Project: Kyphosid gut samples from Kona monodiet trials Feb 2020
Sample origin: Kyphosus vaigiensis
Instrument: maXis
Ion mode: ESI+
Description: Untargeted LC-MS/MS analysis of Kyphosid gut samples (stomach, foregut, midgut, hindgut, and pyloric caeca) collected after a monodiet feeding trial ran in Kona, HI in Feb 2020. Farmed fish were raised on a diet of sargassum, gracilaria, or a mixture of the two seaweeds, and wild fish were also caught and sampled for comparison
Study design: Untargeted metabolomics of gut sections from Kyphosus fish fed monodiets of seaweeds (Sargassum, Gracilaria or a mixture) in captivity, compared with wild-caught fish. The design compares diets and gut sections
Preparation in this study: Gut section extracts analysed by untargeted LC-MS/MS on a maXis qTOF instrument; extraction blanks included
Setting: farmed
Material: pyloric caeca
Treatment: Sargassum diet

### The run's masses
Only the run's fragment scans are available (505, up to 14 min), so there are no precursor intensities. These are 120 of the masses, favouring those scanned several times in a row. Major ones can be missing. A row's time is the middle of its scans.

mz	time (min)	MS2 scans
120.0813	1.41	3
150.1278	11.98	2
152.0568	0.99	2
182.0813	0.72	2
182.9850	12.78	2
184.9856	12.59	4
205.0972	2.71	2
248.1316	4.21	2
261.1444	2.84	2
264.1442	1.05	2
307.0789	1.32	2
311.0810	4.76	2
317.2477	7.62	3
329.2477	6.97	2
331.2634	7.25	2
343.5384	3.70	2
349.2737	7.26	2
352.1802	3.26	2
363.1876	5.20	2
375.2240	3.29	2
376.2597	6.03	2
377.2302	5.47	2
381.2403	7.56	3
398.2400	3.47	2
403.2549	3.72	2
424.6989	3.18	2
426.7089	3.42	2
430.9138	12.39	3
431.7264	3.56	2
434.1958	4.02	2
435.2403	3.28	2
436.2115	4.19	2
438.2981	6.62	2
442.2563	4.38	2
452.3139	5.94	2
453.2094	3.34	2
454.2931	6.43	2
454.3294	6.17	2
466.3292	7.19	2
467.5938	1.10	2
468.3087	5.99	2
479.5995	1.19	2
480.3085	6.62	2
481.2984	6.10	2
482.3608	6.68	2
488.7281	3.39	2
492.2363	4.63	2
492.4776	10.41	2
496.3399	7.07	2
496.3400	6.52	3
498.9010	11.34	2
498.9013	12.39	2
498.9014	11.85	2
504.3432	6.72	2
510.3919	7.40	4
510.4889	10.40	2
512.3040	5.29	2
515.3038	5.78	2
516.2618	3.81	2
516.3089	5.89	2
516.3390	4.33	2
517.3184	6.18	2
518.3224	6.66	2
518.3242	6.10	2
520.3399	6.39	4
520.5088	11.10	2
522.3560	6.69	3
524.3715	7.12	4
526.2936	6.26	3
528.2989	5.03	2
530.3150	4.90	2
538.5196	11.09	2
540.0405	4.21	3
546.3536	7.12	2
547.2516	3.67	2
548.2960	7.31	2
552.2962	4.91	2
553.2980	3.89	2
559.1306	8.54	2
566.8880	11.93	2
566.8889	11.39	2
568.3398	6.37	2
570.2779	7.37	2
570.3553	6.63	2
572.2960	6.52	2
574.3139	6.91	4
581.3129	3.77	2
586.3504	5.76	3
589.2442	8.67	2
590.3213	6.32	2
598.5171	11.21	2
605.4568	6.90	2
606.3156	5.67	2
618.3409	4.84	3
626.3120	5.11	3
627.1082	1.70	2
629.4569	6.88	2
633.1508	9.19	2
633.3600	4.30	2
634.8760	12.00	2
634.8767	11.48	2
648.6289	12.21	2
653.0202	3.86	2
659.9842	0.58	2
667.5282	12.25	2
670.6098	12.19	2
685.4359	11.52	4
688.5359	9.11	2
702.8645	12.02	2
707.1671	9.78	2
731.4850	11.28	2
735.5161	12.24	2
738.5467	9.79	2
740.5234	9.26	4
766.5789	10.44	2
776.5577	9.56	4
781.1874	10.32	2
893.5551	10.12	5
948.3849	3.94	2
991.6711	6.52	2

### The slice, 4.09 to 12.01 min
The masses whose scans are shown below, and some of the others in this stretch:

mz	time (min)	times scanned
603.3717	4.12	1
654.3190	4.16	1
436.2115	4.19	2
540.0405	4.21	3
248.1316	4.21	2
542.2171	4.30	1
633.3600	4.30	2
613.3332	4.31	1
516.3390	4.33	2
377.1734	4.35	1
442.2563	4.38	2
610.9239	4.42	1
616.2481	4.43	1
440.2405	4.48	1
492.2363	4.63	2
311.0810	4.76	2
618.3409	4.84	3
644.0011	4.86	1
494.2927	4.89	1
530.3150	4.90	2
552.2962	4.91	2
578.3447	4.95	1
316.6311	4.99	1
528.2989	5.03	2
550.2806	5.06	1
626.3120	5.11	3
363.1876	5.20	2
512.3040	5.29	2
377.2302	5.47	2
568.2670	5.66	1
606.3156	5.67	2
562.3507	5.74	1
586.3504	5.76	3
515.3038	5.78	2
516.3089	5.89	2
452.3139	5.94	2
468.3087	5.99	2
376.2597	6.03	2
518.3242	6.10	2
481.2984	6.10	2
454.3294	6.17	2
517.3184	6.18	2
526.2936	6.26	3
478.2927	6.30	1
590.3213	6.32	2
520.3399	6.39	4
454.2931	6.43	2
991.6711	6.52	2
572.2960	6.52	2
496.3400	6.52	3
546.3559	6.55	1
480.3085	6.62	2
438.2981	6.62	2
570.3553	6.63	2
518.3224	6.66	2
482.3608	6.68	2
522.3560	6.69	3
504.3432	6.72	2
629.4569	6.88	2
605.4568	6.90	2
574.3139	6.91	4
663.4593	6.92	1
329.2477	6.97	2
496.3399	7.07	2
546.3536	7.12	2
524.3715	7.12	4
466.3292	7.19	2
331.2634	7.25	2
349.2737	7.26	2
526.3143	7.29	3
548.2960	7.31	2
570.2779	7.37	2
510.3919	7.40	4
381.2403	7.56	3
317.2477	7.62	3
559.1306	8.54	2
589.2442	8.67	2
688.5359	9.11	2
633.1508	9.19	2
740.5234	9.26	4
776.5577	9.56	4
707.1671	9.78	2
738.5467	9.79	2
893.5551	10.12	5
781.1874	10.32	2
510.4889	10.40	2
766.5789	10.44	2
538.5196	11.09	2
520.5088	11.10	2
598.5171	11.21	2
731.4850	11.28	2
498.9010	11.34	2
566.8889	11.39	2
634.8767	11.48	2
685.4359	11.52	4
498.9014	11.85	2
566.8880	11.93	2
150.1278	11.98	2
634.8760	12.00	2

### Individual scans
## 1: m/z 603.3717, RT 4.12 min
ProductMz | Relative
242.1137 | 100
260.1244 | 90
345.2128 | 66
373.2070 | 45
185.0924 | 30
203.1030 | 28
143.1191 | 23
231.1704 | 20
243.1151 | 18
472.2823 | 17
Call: Likely formula C27H50N6O9 ([M+H]+, ion C27H51N6O9+). Estimated probability 0.96.
Peak assignments:
- 472.2823: C26H38N3O5+
- 260.1244: C10H18N3O5+
- 242.1137: C10H16N3O4+
- 231.1704: C11H23N2O3+
- 203.1030: C8H15N2O4+
- 185.0924: C8H13N2O3+
- 143.1191: C7H15N2O+

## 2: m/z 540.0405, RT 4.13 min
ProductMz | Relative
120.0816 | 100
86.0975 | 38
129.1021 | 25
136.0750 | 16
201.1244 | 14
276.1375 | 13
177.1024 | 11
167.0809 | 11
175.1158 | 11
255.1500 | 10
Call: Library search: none. No confident formula. Low-mass fragments fit 120.0816 C8H10N+. Commonly read as 120.0816 (phenylalanine immonium), though other structures fit.

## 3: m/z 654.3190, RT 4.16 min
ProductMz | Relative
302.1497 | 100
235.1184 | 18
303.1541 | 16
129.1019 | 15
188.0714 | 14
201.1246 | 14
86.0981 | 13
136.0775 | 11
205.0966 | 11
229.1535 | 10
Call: Ion C36H41FN7O4+; neutral C36H40FN7O4, RDBE 20; structure open.
Peak assignments:
- 235.1184: C9H13N7O+•
- 201.1246: C9H17N2O3+
- 136.0775: C5H11FNO2+
- 129.1019: C6H13N2O+

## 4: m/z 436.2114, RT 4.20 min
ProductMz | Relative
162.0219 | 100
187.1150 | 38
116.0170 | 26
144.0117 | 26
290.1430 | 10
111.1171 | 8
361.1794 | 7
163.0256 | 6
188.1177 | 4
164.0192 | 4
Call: Likely formula C18H33N3O7S ([M+H]+, ion C18H34N3O7S+). Estimated probability 0.99.
Candidates for C18H33N3O7S [M+H]+, with the chance of each:
- NC(CCC(=O)NC(CSCCCCCCCCO)C(=O)NCC(=O)O)C(=O)O (in silico) (0.15)
- CCCCCC(CCO)SCC(NC(=O)CCC(N)C(=O)O)C(=O)NCC(=O)O (in silico) (0.03)
- not listed (0.82)
Peak assignments:
- 361.1794: C16H29N2O5S+
- 290.1430: C13H24NO4S+
- 187.1150: C10H19OS+
- 162.0219: C5H8NO3S+
- 144.0117: C5H6NO2S+
- 116.0170: C4H6NOS+
- 111.1171: C8H15+

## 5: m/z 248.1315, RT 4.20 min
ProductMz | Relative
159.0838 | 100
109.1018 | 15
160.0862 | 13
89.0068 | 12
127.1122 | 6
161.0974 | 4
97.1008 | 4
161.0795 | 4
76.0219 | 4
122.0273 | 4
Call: Composition C11H22NO3S+; not identified further. Estimated probability 0.97.
Peak assignments:
- 161.0974: C11H13O+
- 159.0838: C8H15OS+
- 127.1122: C8H15O+
- 109.1018: C8H13+
- 97.1008: C7H13+
- 89.0068: C3H5OS+

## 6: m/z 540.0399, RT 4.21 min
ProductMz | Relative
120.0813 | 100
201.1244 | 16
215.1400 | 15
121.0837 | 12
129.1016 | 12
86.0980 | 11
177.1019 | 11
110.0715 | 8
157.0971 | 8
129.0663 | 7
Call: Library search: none. No confident formula. Low-mass fragments fit 129.0663 C5H9N2O2+, 120.0813 C8H10N+, 110.0715 C5H8N3+. Commonly read as 120.0813 (phenylalanine immonium), though other structures fit.

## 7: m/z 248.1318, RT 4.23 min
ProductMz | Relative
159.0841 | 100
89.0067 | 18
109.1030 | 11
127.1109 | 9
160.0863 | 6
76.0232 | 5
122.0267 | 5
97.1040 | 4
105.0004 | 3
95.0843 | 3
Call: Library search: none. Candidate ion formulas, none certain: C11H22NO3S+ 0.34.

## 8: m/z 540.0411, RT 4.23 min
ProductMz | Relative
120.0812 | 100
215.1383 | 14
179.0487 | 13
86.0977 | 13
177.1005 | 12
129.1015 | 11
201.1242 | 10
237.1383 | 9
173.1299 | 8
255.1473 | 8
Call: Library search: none. No confident formula. Low-mass fragments fit 120.0812 C8H10N+. Commonly read as 120.0812 (phenylalanine immonium), though other structures fit.

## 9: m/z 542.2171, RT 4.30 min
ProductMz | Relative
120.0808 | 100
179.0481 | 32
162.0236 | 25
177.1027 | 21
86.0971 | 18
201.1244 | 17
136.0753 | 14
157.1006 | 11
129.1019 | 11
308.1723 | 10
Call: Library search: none. No confident formula. Low-mass fragments fit 120.0808 C8H10N+, 86.0971 C5H12N+. Commonly read as 120.0808 (phenylalanine immonium), 86.0971 (leucine or isoleucine immonium), though other structures fit.

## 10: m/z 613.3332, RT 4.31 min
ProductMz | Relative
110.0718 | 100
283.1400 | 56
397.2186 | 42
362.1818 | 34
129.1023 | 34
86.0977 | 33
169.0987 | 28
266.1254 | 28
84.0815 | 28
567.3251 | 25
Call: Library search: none. No confident formula. Low-mass fragments fit 129.1023 C6H13N2O+, 110.0718 C5H8N3+, 84.0815 C5H10N+. Commonly read as 110.0718 (histidine immonium), 84.0815 (lysine or pipecolate immonium), though other structures fit.

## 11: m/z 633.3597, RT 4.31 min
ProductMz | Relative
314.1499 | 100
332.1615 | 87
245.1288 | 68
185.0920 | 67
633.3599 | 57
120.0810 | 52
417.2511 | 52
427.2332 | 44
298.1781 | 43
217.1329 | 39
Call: Likely formula C31H48N6O8 ([M+H]+, ion C31H49N6O8+). Estimated probability 0.99. Likely class: Polypeptides.
Peak assignments:
- 633.3599: C31H49N6O8+ precursor
- 427.2332: C22H35O8+
- 332.1615: C17H22N3O4+
- 314.1499: C17H20N3O3+
- 245.1288: C14H17N2O2+
- 217.1329: C11H15N5+•
- 185.0920: C8H13N2O3+
- 120.0810: C8H10N+

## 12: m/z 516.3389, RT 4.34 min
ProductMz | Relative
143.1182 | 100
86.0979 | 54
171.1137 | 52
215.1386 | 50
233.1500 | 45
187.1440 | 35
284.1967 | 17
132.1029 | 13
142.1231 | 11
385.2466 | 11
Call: Likely formula C24H45N5O7 ([M+H]+, ion C24H46N5O7+). Estimated probability 0.96.
Peak assignments:
- 385.2466: C18H33N4O5+
- 284.1967: C14H26N3O3+
- 233.1500: C10H21N2O4+
- 187.1440: C9H19N2O2+
- 171.1137: C8H15N2O2+
- 143.1182: C7H15N2O+
- 142.1231: C8H16NO+
- 132.1029: C6H14NO2+

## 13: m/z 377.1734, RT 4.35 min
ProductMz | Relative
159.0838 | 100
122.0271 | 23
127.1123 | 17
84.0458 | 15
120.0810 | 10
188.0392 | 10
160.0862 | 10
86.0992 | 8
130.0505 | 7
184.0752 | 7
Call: Likely formula C16H28N2O6S ([M+H]+, ion C16H29N2O6S+). Estimated probability 0.88.
Peak assignments:
- 188.0392: C7H10NO3S+
- 159.0838: C8H15OS+
- 130.0505: C5H8NO3+
- 127.1123: C8H15O+
- 122.0271: C3H8NO2S+
- 120.0810: C8H10N+

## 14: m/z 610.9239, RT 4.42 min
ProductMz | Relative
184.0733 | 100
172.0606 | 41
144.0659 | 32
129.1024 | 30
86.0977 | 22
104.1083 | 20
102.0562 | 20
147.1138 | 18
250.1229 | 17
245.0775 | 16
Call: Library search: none. No confident formula. Low-mass fragments fit 147.1138 C6H15N2O2+, 144.0659 C6H10NO3+, 129.1024 C6H13N2O+.

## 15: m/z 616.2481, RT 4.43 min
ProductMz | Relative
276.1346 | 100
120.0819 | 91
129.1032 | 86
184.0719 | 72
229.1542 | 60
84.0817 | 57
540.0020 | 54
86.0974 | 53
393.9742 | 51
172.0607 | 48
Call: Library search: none. No confident formula.

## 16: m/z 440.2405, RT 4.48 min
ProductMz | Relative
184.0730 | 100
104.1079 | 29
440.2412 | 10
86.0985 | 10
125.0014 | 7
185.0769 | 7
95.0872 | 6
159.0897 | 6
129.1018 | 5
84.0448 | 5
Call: [M+H]+ of PC 11:0, C19H38NO8P. Estimated probability 0.95.
Peak assignments:
- 440.2412: C19H39NO8P+ precursor
- 184.0730: C5H15NO4P+
- 104.1079: C5H14NO+
- 84.0448: C4H6NO+

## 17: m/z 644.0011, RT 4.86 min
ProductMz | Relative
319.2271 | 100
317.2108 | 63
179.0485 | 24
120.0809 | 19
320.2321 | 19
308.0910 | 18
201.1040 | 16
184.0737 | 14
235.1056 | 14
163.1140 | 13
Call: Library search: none. No confident formula. Low-mass fragments fit 120.0809 C8H10N+. Commonly read as 120.0809 (phenylalanine immonium), though other structures fit.

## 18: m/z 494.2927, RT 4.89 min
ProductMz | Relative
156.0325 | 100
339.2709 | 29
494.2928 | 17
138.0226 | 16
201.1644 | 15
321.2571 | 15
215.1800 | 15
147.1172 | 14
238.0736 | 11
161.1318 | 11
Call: Likely formula C27H47NO7S ([M+H-2H2O]+, ion C27H44NO5S+). Estimated probability 0.96.
Candidates for C27H47NO7S [M+H-2H2O]+, with the chance of each:
- CC(CCC(=O)NC(CO)CS(=O)(=O)O)C1CCC2C3C(O)CC4CC(O)CCC4(C)C3CCC12C (in silico) (0.11)
- CC(CCC(=O)NCC(O)CS(=O)(=O)O)C1CCC2C3C(O)CC4CC(O)CCC4(C)C3CCC12C (in silico) (0.08)
- CC(CCC(=O)NC(CO)CS(=O)(=O)O)C1CCC2C3CCC4CC(O)CCC4(C)C3CC(O)C12C (0.04)
- not listed (0.77)
Peak assignments:
- 494.2928: C27H44NO5S+ precursor
- 215.1800: C16H23+
- 201.1644: C15H21+
- 156.0325: C3H10NO4S+
- 147.1172: C11H15+
- 138.0226: C3H8NO3S+

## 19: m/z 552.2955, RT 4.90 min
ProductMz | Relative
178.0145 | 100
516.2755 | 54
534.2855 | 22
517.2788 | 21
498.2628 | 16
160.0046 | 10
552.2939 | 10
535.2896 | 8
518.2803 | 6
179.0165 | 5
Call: Likely formula C27H47NO7S ([M+Na]+, ion C27H47NNaO7S+). Estimated probability 0.98. Likely class: Steroids and steroid derivatives.
Candidates for C27H47NO7S [M+Na]+, with the chance of each:
- CC(CCC(=O)NC(CO)CS(=O)(=O)O)C1CCC2C3CCC4CC(O)CCC4(C)C3CC(O)C12C (0.24)
- CC(CCC(=O)NC(CO)CS(=O)(=O)O)C1CCC2C3C(O)CC4CC(O)CCC4(C)C3CCC12C (in silico) (0.11)
- not listed (0.65)
Peak assignments:
- 552.2939: C27H47NNaO7S+ precursor
- 160.0046: C3H7NNaO3S+

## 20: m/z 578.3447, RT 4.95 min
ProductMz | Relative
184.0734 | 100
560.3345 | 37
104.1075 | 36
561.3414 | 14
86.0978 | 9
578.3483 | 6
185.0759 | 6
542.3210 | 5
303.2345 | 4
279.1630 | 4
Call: Likely the lipid PC 20:2;O (C28H52NO9P, [M+H]+). Estimated probability 0.74.
Peak assignments:
- 578.3483: C28H53NO9P+ precursor
- 560.3345: C28H51NO8P+
- 184.0734: C5H15NO4P+
- 104.1075: C5H14NO+

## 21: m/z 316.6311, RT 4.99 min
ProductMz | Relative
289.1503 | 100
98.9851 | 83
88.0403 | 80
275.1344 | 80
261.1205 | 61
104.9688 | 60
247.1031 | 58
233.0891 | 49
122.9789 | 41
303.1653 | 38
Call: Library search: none. No confident formula.

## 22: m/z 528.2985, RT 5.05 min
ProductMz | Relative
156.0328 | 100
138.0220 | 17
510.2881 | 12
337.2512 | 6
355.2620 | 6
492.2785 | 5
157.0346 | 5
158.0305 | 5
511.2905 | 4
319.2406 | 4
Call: Likely formula C27H45NO7S ([M+H]+, ion C27H46NO7S+). Estimated probability 0.96. Likely class: Steroids and steroid derivatives.
Candidates for C27H45NO7S [M+H]+, with the chance of each:
- CC(CCC(=O)NC(CO)CS(=O)(=O)O)C1CCC2C3C(=O)CC4CC(O)CCC4(C)C3CCC12C (in silico) (0.20)
- not listed (0.80)
Peak assignments:
- 510.2881: C27H44NO6S+
- 492.2785: C27H42NO5S+
- 158.0305: C2H8NO7+
- 156.0328: C3H10NO4S+
- 138.0220: C3H8NO3S+

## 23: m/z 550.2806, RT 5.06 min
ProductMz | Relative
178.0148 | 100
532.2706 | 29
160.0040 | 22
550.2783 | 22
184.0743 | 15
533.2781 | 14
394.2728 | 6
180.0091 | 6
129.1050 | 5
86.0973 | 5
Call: Comes out with scan 22, and together they fit one molecule, C27H45NO7S, as [M+H]+ there and [M+Na]+ here. The ion is then C27H45NNaO7S+.
Candidates for C27H45NO7S [M+Na]+, with the chance of each:
- CC(CCC(=O)NC(CO)CS(=O)(=O)O)C1CCC2C3C(O)CC4CC(=O)CCC4(C)C3CCC12C (in silico) (0.14)
- not listed (0.86)
Peak assignments:
- 550.2783: C27H45NNaO7S+ precursor
- 533.2781: C27H44NNaO6S+•
- 532.2706: C27H43NNaO6S+
- 394.2728: C24H37NNaO2+
- 86.0973: C5H12N+

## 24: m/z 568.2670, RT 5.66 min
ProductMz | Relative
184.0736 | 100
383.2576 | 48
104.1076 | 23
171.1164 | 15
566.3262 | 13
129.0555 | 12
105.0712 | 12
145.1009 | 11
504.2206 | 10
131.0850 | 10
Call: Tentatively the lipid PS 22:5 (C28H44NO10P, [M+H-H2O]+). Estimated probability 0.56.
Peak assignments:
- 184.0736: C5H15NO4P+
- 171.1164: C13H15+
- 145.1009: C11H13+
- 131.0850: C10H11+
- 129.0555: C6H9O3+
- 104.1076: C5H14NO+

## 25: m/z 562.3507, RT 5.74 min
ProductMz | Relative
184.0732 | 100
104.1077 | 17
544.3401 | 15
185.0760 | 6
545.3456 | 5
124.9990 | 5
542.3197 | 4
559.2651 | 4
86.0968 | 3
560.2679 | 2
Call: Likely the lipid PC 20:2 (C28H52NO8P, [M+H]+). Estimated probability 0.77.
Peak assignments:
- 544.3401: C28H51NO7P+
- 184.0732: C5H15NO4P+
- 104.1077: C5H14NO+

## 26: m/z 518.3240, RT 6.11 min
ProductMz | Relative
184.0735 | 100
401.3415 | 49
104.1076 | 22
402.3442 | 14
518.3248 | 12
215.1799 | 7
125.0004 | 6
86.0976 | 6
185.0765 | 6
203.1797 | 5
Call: [M+H]+ of LPC 18:3, C26H48NO7P (rule-based lipid annotation). Double-bond position and branching are not determined.
Peak assignments:
- 518.3248: C26H49NO7P+ precursor
- 215.1799: C16H23+
- 203.1797: C15H23+
- 184.0735: C5H15NO4P+
- 125.0004: C2H6O4P+
- 104.1076: C5H14NO+
- 86.0976: C5H12N+

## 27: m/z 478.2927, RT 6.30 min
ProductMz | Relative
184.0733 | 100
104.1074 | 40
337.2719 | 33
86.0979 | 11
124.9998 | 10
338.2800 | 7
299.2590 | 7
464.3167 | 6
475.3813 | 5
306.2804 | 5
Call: Composition C23H45NO7P+; not identified further. Estimated probability 1.00.
Peak assignments:
- 306.2804: C20H36NO+
- 299.2590: C18H35O3+
- 184.0733: C5H15NO4P+
- 124.9998: C2H6O4P+
- 104.1074: C5H14NO+

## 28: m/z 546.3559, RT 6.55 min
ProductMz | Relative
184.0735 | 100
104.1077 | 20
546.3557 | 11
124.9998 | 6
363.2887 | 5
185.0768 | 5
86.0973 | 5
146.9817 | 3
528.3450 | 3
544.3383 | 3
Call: Likely the lipid LPC 20:3 (C28H52NO7P, [M+H]+). Estimated probability 0.73.
Peak assignments:
- 546.3557: C28H53NO7P+ precursor
- 184.0735: C5H15NO4P+
- 124.9998: C2H6O4P+
- 104.1077: C5H14NO+
- 86.0973: C5H12N+

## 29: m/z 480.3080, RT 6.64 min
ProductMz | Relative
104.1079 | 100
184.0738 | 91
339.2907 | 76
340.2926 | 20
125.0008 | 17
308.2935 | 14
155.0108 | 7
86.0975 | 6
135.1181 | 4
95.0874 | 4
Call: Composition C23H47NO7P+; not identified further. Estimated probability 1.00. Likely class: Glycerophospholipids.
Peak assignments:
- 339.2907: C21H39O3+
- 184.0738: C5H15NO4P+
- 155.0108: C3H8O5P+
- 135.1181: C10H15+
- 125.0008: C2H6O4P+
- 104.1079: C5H14NO+
- 86.0975: C5H12N+

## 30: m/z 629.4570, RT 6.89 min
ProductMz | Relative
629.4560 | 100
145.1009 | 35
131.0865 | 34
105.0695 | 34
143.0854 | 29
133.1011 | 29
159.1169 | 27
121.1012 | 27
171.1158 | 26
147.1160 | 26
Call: Best ion formula, uncertain: C42H61O4+. Estimated probability 0.54.
Peak assignments:
- 629.4560: C42H61O4+ precursor
- 159.1169: C12H15+
- 145.1009: C11H13+
- 143.0854: C11H11+
- 133.1011: C10H13+
- 131.0865: C10H11+
- 121.1012: C9H13+
- 105.0695: C8H9+

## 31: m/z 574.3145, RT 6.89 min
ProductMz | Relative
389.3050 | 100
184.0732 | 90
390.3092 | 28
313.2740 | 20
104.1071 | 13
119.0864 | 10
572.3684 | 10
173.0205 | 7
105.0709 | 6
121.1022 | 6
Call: Tentatively the lipid LPS 22:4 (C28H48NO9P, [M+H]+). Estimated probability 0.59.
Peak assignments:
- 389.3050: C25H41O3+
- 313.2740: C19H37O3+
- 184.0732: C5H15NO4P+
- 173.0205: C3H10O6P+
- 121.1022: C9H13+
- 119.0864: C9H11+
- 105.0709: C8H9+
- 104.1071: C5H14NO+

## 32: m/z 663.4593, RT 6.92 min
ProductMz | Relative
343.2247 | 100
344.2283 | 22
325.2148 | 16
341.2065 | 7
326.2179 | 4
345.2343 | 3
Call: Best ion formula, uncertain: C40H64NaO6+. Another ion of the same compound would help confirm this. Estimated probability 0.52.
Peak assignments:
- 343.2247: C20H32NaO3+
- 325.2148: C20H30NaO2+

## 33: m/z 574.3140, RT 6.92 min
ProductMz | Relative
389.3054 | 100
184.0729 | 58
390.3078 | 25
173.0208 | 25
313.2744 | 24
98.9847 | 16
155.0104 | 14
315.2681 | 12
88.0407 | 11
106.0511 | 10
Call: Tentatively the lipid LPS 22:4 (C28H48NO9P, [M+H]+). Estimated probability 0.60.
Peak assignments:
- 389.3054: C25H41O3+
- 315.2681: C22H35O+
- 313.2744: C19H37O3+
- 184.0729: C5H15NO4P+
- 173.0208: C3H10O6P+
- 155.0104: C3H8O5P+
- 106.0511: C3H8NO3+
- 98.9847: H4O4P+

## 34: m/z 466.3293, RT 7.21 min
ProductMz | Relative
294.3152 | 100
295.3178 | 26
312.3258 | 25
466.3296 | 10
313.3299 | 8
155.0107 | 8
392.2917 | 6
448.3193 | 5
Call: Composition C23H49NO6P+; not identified further.

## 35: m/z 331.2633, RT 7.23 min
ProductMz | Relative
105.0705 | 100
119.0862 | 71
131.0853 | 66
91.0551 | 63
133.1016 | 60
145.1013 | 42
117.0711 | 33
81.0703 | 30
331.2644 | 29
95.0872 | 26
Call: Likely formula C22H34O2 ([M+H]+, ion C22H35O2+). Estimated probability 0.80. Likely class: Fatty Acyls.
Peak assignments:
- 331.2644: C22H35O2+ precursor
- 145.1013: C11H13+
- 133.1016: C10H13+
- 131.0853: C10H11+
- 119.0862: C9H11+
- 117.0711: C9H9+
- 105.0705: C8H9+
- 91.0551: C7H7+
- 81.0703: C6H9+

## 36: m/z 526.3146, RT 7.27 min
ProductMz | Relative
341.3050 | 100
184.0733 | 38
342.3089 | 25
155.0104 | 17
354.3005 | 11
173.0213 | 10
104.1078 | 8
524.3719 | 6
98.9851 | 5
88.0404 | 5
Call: Tentatively the lipid LPS 18:0 (C24H48NO9P, [M+H]+). Estimated probability 0.58.
Peak assignments:
- 354.3005: C21H40NO3+
- 341.3050: C21H41O3+
- 184.0733: C5H15NO4P+
- 173.0213: C3H10O6P+
- 155.0104: C3H8O5P+
- 104.1078: C5H14NO+
- 98.9851: H4O4P+
- 88.0404: C3H6NO2+

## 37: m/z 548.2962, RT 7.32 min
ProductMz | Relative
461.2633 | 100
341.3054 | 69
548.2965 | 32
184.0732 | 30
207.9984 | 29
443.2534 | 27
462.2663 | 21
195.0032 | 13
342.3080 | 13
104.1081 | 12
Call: Comes out with scan 36, and together they fit one molecule, C24H48NO9P, as [M+H]+ there and [M+Na]+ here. That would make the ion C24H48NNaO9P+.
Peak assignments:
- 548.2965: C24H48NNaO9P+ precursor
- 443.2534: C21H41NaO6P+
- 341.3054: C21H41O3+
- 207.9984: C3H8NNaO6P+
- 195.0032: C3H9NaO6P+
- 104.1081: C5H14NO+

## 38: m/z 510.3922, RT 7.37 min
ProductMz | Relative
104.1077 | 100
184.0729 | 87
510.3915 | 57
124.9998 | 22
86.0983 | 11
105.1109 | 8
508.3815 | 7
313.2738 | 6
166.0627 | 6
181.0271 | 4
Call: Likely the lipid LPC O-18:0 (C26H56NO6P, [M+H]+). Estimated probability 0.76.
Peak assignments:
- 510.3915: C26H57NO6P+ precursor
- 313.2738: C19H37O3+
- 184.0729: C5H15NO4P+
- 181.0271: C5H10O5P+
- 166.0627: C5H13NO3P+
- 124.9998: C2H6O4P+
- 104.1077: C5H14NO+

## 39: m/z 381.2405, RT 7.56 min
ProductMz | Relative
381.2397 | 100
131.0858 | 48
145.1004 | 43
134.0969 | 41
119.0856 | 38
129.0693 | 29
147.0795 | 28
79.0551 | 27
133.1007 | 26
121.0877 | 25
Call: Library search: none. No confident formula. Low-mass fragments fit 134.0969 C9H12N+, 131.0858 C10H11+, 119.0856 C9H11+.

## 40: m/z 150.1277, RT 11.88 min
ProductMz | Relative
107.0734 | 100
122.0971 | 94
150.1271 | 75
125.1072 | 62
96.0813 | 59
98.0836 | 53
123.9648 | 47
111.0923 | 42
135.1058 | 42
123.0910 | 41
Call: Best ion formula, uncertain: C10H16N+. This spectrum alone may not be enough to confirm it.

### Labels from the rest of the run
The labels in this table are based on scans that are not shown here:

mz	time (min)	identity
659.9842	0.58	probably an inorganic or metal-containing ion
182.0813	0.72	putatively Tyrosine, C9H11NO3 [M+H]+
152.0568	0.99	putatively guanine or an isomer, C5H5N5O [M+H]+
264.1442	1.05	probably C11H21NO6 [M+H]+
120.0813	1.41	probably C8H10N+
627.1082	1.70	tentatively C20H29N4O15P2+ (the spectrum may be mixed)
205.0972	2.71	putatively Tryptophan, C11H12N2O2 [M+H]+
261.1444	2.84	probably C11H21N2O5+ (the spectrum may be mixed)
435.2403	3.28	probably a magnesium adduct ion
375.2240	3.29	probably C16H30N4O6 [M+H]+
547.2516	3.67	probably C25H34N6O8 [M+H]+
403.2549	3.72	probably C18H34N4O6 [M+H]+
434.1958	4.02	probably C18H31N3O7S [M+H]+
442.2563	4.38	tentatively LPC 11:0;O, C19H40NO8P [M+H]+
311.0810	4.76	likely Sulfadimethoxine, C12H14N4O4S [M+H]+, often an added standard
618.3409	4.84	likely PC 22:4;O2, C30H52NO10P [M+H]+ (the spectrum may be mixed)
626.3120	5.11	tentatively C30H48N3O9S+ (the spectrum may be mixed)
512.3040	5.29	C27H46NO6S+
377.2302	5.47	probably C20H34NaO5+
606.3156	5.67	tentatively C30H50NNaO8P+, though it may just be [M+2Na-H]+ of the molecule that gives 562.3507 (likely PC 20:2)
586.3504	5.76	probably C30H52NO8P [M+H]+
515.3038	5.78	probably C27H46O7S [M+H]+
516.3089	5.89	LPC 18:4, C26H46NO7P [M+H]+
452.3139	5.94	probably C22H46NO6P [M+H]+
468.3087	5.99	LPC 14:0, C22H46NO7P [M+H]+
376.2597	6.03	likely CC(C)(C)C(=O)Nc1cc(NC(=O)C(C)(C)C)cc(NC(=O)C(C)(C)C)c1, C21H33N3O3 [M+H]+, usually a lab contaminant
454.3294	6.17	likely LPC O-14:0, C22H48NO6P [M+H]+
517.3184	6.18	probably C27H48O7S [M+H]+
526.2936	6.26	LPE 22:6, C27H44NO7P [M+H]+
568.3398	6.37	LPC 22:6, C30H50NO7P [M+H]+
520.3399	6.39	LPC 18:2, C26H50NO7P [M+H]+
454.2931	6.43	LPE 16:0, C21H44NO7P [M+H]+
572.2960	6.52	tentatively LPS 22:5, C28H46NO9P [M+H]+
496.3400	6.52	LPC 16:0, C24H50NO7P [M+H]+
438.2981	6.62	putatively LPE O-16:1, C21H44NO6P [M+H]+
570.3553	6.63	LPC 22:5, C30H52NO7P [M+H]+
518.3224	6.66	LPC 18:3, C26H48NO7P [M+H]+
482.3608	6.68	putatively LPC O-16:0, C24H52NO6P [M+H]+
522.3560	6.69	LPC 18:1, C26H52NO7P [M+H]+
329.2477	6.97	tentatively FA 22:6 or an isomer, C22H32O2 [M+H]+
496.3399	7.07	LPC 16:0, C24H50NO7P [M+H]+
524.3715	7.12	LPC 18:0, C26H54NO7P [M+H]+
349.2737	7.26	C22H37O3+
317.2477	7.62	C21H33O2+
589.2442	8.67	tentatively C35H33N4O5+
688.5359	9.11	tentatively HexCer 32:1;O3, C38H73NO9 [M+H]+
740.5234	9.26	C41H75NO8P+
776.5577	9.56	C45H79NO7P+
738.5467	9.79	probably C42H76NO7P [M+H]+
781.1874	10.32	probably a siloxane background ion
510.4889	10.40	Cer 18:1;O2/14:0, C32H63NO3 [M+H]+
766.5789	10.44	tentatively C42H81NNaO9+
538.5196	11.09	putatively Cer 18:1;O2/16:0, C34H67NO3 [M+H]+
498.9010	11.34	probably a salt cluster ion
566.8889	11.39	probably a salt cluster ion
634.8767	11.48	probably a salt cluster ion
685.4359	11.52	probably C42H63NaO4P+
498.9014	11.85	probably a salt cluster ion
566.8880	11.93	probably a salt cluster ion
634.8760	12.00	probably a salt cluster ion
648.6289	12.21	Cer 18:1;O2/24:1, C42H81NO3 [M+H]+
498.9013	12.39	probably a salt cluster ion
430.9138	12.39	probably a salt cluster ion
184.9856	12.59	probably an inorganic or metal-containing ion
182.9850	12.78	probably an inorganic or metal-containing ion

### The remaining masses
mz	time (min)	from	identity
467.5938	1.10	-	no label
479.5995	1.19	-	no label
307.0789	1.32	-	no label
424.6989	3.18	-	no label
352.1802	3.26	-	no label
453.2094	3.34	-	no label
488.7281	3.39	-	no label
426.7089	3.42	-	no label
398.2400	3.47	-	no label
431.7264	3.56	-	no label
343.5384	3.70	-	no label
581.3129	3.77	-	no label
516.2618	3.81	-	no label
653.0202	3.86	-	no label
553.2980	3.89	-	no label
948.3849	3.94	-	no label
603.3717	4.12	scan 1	probably C27H50N6O9 [M+H]+
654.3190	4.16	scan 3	C36H41FN7O4+
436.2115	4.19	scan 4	probably C18H33N3O7S [M+H]+
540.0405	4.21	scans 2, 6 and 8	no label
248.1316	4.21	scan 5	C11H22NO3S+
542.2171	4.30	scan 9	no label
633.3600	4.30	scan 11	probably C31H48N6O8 [M+H]+
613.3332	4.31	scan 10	no label
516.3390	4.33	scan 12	probably C24H45N5O7 [M+H]+
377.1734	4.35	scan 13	probably C16H28N2O6S [M+H]+
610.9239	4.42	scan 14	no label
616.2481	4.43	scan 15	no label
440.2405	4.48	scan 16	PC 11:0, C19H38NO8P [M+H]+
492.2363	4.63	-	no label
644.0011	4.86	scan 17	no label
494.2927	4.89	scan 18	probably C27H47NO7S [M+H-2H2O]+
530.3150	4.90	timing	probably [M+H]+ of the molecule that gives 552.2962 (C27H47NO7S)
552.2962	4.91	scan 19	probably C27H47NO7S [M+Na]+
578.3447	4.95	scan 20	likely PC 20:2;O, C28H52NO9P [M+H]+
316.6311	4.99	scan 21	no label
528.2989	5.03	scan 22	probably C27H45NO7S [M+H]+
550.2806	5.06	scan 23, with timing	probably [M+Na]+ of the molecule that gives 528.2989 (C27H45NO7S)
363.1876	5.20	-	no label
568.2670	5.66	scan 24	tentatively PS 22:5, C28H44NO10P [M+H-H2O]+
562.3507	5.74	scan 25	likely PC 20:2, C28H52NO8P [M+H]+
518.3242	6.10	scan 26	LPC 18:3, C26H48NO7P [M+H]+
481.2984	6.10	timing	probably [M+H-2H2O]+ of the molecule that gives 517.3184 (C27H48O7S)
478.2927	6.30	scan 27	C23H45NO7P+
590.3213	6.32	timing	probably [M+Na]+ of the molecule that gives 568.3398 (LPC 22:6)
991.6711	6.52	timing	probably [2M+H]+ of the molecule that gives 496.3400 (LPC 16:0)
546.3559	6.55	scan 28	likely LPC 20:3, C28H52NO7P [M+H]+
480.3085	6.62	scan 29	C23H47NO7P+
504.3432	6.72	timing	probably [M+Na]+ of the molecule that gives 482.3608 (putatively LPC O-16:0)
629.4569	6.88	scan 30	tentatively C42H61O4+
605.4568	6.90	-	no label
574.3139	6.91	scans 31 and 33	tentatively LPS 22:4, C28H48NO9P [M+H]+
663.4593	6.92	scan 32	tentatively C40H64NaO6+
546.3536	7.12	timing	probably [M+Na]+ of the molecule that gives 524.3715 (LPC 18:0)
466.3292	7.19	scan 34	probably C23H49NO6P+
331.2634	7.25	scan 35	probably C22H34O2 [M+H]+
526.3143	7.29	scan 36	tentatively LPS 18:0, C24H48NO9P [M+H]+
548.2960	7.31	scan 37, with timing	probably [M+Na]+ of the molecule that gives 526.3143 (tentatively LPS 18:0)
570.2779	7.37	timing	probably [M+2Na-H]+ of the molecule that gives 526.3143 (tentatively LPS 18:0)
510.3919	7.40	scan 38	likely LPC O-18:0, C26H56NO6P [M+H]+
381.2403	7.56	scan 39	no label
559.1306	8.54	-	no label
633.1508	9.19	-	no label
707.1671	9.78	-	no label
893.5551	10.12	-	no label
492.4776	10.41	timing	probably [M+H-H2O]+ of the molecule that gives 510.4889 (Cer 18:1;O2/14:0)
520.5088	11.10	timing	probably [M+H-H2O]+ of the molecule that gives 538.5196 (putatively Cer 18:1;O2/16:0)
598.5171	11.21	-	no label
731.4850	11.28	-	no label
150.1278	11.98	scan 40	tentatively C10H16N+
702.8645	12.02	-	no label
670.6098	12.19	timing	probably [M+Na]+ of the molecule that gives 648.6289 (Cer 18:1;O2/24:1)
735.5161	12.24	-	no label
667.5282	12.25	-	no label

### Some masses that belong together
- At 4.91 min, 2 masses probably come from one molecule, C27H47NO7S: 552.2962 [M+Na]+ and 530.3150 [M+H]+.
- At 5.03 min, 2 masses probably come from one molecule, C27H45NO7S: 528.2989 [M+H]+ and 550.2806 [M+Na]+.
- At 6.18 min, 2 masses probably come from one molecule, C27H48O7S: 517.3184 [M+H]+ and 481.2984 [M+H-2H2O]+.
- At 6.37 min, 2 masses probably come from one molecule, LPC 22:6 (C30H50NO7P): 568.3398 [M+H]+ and 590.3213 [M+Na]+.
- At 6.52 min, 2 masses probably come from one molecule, LPC 16:0 (C24H50NO7P): 496.3400 [M+H]+ and 991.6711 [2M+H]+.
- At 6.68 min, 2 masses probably come from one molecule, putatively LPC O-16:0 (C24H52NO6P): 482.3608 [M+H]+ and 504.3432 [M+Na]+.
- At 7.12 min, 2 masses probably come from one molecule, LPC 18:0 (C26H54NO7P): 524.3715 [M+H]+ and 546.3536 [M+Na]+.
- At 7.29 min, 3 masses probably come from one molecule, tentatively LPS 18:0 (C24H48NO9P): 526.3143 [M+H]+, 548.2960 [M+Na]+ and 570.2779 [M+2Na-H]+.
- At 10.40 min, 2 masses probably come from one molecule, Cer 18:1;O2/14:0 (C32H63NO3): 510.4889 [M+H]+ and 492.4776 [M+H-H2O]+.
- At 11.09 min, 2 masses probably come from one molecule, putatively Cer 18:1;O2/16:0 (C34H67NO3): 538.5196 [M+H]+ and 520.5088 [M+H-H2O]+.
- At 12.21 min, 2 masses probably come from one molecule, Cer 18:1;O2/24:1 (C42H81NO3): 648.6289 [M+H]+ and 670.6098 [M+Na]+.